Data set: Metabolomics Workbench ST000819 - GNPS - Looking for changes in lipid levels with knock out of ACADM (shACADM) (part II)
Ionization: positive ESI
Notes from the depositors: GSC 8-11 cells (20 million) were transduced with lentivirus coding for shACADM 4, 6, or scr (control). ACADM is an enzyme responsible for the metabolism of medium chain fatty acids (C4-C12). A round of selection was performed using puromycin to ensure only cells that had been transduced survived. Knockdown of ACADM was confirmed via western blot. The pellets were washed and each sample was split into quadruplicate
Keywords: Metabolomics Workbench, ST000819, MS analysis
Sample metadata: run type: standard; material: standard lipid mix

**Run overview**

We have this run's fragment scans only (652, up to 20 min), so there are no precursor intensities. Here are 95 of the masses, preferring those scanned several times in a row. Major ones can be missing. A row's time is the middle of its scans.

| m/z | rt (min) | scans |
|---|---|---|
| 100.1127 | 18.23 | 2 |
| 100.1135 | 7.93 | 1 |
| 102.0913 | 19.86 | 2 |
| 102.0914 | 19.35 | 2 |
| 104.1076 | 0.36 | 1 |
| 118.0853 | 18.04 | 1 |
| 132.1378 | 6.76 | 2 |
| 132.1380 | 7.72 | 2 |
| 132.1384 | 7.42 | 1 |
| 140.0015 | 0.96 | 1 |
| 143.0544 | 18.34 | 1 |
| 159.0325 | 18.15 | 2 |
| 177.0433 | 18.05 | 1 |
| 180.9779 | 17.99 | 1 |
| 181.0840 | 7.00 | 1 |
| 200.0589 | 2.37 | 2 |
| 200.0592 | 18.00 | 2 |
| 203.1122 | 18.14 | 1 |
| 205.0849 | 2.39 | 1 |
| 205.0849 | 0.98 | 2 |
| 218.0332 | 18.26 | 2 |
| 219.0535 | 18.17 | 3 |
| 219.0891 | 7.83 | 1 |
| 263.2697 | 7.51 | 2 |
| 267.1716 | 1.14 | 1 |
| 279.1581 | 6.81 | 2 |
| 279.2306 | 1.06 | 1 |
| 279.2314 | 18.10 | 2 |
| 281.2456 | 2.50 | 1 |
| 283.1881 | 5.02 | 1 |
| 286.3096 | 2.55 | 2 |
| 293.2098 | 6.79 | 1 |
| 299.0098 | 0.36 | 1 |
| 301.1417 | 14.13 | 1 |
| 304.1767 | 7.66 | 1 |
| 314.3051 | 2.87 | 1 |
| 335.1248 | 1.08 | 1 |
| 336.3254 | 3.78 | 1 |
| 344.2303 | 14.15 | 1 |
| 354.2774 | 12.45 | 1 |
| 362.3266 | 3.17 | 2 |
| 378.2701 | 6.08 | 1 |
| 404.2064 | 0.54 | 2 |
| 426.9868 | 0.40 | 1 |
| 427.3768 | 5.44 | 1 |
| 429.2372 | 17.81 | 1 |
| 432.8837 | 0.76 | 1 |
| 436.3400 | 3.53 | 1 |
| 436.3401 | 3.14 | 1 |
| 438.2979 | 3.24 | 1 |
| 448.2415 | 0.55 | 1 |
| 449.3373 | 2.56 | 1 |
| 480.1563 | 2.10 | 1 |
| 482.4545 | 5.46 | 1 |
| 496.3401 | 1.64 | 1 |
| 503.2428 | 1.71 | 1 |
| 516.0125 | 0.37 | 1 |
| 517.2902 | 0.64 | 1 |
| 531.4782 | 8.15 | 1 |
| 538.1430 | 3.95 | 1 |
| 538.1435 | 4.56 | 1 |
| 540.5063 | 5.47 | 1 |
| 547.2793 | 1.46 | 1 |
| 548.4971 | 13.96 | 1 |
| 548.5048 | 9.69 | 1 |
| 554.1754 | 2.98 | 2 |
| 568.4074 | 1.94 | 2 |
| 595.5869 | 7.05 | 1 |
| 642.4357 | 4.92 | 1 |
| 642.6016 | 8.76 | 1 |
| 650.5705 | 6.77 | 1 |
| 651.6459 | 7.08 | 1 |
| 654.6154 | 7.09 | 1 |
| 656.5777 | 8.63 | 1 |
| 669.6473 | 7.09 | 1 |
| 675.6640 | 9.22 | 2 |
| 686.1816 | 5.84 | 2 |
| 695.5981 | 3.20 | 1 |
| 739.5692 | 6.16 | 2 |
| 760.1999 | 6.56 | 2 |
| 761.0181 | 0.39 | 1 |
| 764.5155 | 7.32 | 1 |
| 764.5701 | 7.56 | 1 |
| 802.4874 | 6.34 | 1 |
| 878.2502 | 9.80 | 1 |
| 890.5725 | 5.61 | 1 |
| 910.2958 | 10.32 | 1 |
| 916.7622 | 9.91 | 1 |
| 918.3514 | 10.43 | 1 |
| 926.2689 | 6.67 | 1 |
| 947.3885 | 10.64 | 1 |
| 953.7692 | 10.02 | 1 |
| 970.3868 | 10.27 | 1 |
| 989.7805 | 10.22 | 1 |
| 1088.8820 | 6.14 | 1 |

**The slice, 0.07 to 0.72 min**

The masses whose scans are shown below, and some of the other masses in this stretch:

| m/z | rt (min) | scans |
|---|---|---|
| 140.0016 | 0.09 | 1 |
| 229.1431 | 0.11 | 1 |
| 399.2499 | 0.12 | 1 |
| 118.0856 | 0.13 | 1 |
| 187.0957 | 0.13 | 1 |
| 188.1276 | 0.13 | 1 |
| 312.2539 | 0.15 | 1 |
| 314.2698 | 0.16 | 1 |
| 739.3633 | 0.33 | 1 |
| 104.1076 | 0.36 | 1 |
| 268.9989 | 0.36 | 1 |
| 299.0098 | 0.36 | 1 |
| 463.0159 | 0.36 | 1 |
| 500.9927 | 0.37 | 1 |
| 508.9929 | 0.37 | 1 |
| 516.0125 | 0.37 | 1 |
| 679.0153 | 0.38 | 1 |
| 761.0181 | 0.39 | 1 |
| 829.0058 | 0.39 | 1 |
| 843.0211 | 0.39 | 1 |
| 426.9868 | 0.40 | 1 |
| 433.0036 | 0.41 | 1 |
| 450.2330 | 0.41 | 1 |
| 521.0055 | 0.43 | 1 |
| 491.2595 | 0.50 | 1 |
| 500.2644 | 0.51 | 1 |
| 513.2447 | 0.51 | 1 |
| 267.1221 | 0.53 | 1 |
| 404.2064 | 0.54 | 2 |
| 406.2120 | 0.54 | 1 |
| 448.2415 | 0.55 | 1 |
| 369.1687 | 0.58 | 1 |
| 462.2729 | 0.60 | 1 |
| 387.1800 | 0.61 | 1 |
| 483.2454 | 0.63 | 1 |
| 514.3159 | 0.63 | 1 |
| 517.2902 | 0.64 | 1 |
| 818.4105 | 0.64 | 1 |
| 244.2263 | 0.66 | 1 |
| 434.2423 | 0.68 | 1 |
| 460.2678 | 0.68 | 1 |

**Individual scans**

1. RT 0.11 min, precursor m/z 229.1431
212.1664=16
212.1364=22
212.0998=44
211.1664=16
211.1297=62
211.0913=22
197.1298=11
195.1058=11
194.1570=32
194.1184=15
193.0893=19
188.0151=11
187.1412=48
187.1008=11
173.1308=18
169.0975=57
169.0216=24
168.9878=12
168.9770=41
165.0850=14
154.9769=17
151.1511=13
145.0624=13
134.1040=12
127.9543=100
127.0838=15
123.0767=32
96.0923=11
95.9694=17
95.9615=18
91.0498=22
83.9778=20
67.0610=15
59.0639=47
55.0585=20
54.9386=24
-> Ion formula probably C12H21O4+. This spectrum alone may not be enough to confirm it. Much of the strong signal is not assigned to this ion.

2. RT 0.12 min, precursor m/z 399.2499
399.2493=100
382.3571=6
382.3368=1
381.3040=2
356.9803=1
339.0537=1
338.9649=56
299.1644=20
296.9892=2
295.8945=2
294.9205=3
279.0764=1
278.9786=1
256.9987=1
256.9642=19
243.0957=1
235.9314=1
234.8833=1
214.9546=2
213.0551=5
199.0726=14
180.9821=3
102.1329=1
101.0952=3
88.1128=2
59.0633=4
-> Ion formula probably C18H40O7P+.

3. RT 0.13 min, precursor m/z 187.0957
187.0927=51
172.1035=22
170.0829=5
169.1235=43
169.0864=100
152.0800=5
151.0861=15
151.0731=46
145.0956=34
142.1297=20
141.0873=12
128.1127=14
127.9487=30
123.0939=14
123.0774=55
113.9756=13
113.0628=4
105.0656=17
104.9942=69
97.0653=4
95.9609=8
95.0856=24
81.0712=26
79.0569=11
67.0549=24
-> Mass differences fit H2O to 169.0864. Small ions: 169.0864 C9H13O3+, 95.0856 C7H11+, 67.0549 C5H7+.

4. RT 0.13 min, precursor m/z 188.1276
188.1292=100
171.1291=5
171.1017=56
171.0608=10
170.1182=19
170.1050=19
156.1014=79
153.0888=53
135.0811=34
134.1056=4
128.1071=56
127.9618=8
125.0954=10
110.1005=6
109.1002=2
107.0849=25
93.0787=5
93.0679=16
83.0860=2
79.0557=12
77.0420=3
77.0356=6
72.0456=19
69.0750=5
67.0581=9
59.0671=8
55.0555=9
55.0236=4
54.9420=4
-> Ion formula probably C9H18NO3+. This spectrum alone may not be enough to confirm it. Confidence 0.71.
Fragment ions: 107.0849 C8H11+ | 125.0954 C8H13O+ | 128.1071 C7H14NO+ | 135.0811 C9H11O+ | 156.1014 C8H14NO2+ | 170.1182 C9H16NO2+ | 171.1017 C9H15O3+ | 188.1292 C9H18NO3+ precursor

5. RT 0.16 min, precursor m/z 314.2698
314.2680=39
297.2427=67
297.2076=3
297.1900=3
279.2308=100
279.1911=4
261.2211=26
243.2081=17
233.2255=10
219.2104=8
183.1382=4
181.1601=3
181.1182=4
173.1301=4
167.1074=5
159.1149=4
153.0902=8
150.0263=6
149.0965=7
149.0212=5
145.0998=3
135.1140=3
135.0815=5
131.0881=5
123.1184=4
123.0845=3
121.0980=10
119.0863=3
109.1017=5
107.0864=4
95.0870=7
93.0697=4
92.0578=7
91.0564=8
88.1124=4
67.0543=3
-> C18H36NO3+; most likely C18H32O3 as [M+NH4]+. No structure assigned. Confidence 0.84.
Fragment ions: 93.0697 C7H9+ | 109.1017 C8H13+ | 149.0965 C10H13O+ | 153.0902 C9H13O2+ | 167.1074 C10H15O2+ | 219.2104 C16H27+ | 233.2255 C17H29+ | 261.2211 C18H29O+ | 279.2308 C18H31O2+ | 297.2427 C18H33O3+ | 314.2680 C18H36NO3+ precursor

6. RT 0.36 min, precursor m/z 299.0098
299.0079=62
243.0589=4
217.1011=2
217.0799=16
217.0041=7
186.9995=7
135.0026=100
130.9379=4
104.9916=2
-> Candidate ion formulas, none certain: C7H12N2O7PS+ 0.24.

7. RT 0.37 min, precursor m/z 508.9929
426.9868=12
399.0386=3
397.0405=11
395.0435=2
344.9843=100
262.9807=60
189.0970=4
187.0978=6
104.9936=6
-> Likely inorganic or metal-containing ion. Confidence 0.80.

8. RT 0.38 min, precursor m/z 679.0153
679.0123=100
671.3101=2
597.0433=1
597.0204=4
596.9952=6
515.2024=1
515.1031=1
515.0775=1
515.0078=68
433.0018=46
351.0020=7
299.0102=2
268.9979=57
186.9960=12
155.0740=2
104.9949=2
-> Likely salt cluster ion: C16H24O16Na9+. Confidence 0.87.

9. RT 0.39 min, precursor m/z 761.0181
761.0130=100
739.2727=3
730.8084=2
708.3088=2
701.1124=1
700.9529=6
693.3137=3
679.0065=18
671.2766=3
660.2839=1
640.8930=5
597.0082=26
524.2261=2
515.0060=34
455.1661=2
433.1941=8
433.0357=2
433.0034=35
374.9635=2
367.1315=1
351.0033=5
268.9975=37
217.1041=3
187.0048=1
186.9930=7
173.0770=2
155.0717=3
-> Likely salt cluster ion: C18H27O18Na10+. Confidence 0.86.

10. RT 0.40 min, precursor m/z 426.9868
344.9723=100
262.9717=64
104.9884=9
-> Likely inorganic or metal-containing ion. Confidence 0.65.

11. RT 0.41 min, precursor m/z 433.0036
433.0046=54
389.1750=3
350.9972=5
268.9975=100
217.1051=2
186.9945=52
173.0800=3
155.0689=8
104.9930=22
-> Likely salt cluster ion: C10H15O10Na6+. Confidence 0.83.

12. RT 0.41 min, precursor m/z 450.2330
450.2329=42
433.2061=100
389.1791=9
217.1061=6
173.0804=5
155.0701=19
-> [M+NH4]+ of C20H32O10, probably 1,4,7,14,17,20-hexaoxacyclohexacosane-8,13,21,26-tetrone, O=C1CCCCC(=O)OCCOCCOC(=O)CCCCC(=O)OCCOCCO1. Confidence 0.74. Likely class: Carboxylic acids and derivatives.
Chance of each structure for C20H32O10 [M+NH4]+: 1,4,7,14,17,20-hexaoxacyclohexacosane-8,13,21,26-tetrone, O=C1CCCCC(=O)OCCOCCOC(=O)CCCCC(=O)OCCOCCO1: 0.74 | other: 0.26
Fragment ions: 155.0701 C8H11O3+ | 173.0804 C8H13O4+ | 217.1061 C10H17O5+ | 389.1791 C18H29O9+ | 433.2061 C20H33O10+ | 450.2329 C20H36NO10+ precursor

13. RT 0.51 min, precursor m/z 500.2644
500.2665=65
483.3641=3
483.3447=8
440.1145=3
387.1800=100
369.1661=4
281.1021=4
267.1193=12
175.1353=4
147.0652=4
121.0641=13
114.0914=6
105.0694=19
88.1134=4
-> Small ions: 114.0914 C6H12NO+, 105.0694 C8H9+.

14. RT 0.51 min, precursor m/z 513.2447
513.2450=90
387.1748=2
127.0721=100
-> Ion formula probably C27H38NaO8+. Confidence 0.64.
Fragment ions: 127.0721 C5H12NaO2+ | 513.2450 C27H38NaO8+ precursor

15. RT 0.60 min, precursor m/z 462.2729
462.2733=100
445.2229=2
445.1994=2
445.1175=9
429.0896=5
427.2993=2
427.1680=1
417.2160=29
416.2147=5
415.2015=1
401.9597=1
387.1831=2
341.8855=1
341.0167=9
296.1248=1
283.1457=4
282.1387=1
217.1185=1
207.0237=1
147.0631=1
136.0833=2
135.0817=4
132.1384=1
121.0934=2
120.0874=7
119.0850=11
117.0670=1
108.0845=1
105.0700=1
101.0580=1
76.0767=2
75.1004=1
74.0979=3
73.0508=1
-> Mass differences fit C2H7N to 417.2160. Small ions: 119.0850 C9H11+.

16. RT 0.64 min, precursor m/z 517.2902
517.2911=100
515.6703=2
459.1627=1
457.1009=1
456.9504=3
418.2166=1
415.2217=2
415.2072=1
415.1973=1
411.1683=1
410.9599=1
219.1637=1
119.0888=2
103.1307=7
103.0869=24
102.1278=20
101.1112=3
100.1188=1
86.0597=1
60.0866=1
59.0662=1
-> Small ions: 103.0869 C4H11N2O+, 102.1278 C6H16N+. Candidate ion formulas, none certain: C28H41N2O7+ 0.12.

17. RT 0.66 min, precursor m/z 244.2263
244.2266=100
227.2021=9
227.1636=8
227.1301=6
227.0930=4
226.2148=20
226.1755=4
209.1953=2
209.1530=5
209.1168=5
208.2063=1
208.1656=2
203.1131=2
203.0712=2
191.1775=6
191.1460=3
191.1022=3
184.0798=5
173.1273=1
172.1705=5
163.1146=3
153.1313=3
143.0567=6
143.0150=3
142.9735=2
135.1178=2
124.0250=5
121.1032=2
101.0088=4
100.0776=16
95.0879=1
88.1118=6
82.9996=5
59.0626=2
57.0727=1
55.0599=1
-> Ion formula probably C14H30NO2+.

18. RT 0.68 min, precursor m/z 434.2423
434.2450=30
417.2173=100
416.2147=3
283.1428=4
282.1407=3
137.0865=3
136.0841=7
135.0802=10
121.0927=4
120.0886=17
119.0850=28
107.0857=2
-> Mass differences fit NH3 to 417.2173. Candidate ion formulas, none certain: C26H32N3O3+ 0.78. Top candidate: [M+H]+ of C26H31N3O3. Under C26H32N3O3+: peaks explained: 417.2173 C26H29N2O3+, 283.1428 C17H19N2O2+, 135.0802 C9H11O+, 119.0850 C9H11+.

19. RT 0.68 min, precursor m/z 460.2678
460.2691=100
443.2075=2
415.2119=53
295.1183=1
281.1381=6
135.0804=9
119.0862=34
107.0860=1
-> Ion formula probably C26H38NO6+. Confidence 0.59.
Fragment ions: 119.0862 C9H11+ | 135.0804 C9H11O+ | 281.1381 C15H21O5+ | 415.2119 C24H31O6+ | 460.2691 C26H38NO6+ precursor

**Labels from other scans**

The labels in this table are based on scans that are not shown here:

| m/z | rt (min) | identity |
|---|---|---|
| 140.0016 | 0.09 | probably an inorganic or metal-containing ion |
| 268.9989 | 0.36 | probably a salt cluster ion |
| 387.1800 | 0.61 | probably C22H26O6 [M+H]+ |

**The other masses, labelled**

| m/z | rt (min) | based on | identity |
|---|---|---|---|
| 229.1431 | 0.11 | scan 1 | tentatively C12H21O4+ (the spectrum may be mixed) |
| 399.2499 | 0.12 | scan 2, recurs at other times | tentatively C18H40O7P+ (perhaps background, or a peak's tail) |
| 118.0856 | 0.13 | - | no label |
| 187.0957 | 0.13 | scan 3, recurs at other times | no label (perhaps background, or a peak's tail) |
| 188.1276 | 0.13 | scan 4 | tentatively C9H18NO3+ |
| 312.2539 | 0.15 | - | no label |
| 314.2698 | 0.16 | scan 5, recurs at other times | probably C18H32O3 [M+NH4]+ (perhaps background, or a peak's tail) |
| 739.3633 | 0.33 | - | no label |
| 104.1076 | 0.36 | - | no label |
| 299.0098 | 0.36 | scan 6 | no label |
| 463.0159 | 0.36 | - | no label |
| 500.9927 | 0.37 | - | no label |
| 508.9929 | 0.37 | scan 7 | probably an inorganic or metal-containing ion |
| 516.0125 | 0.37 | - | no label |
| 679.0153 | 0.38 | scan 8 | probably a salt cluster ion |
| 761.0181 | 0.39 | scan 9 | probably a salt cluster ion |
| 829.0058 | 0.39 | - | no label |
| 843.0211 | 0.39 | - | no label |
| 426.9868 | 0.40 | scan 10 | probably an inorganic or metal-containing ion |
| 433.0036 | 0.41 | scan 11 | probably a salt cluster ion |
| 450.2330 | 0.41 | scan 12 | likely 1,4,7,14,17,20-hexaoxacyclohexacosane-8,13,21,26-tetrone, C20H32O10 [M+NH4]+, usually a lab contaminant |
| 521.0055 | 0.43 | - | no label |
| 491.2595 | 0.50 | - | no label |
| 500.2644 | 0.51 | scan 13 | no label |
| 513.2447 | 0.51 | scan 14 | tentatively C27H38NaO8+ |
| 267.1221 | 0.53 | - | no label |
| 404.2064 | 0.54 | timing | probably [M+NH4]+ of the molecule that gives 387.1800 (C22H26O6) |
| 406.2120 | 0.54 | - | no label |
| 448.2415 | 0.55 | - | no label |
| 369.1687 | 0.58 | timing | probably [M+H-H2O]+ of the molecule that gives 387.1800 (C22H26O6) |
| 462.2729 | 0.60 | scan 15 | no label |
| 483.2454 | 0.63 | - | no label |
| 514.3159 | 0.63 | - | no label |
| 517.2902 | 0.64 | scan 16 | no label |
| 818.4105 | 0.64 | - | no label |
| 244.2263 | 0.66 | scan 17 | tentatively C14H30NO2+ |
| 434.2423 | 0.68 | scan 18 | no label |
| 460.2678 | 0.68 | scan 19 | tentatively C26H38NO6+ |

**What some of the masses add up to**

- At 0.61 min, 3 masses probably come from one molecule, C22H26O6: 387.1800 [M+H]+, 404.2064 [M+NH4]+ and 369.1687 [M+H-H2O]+.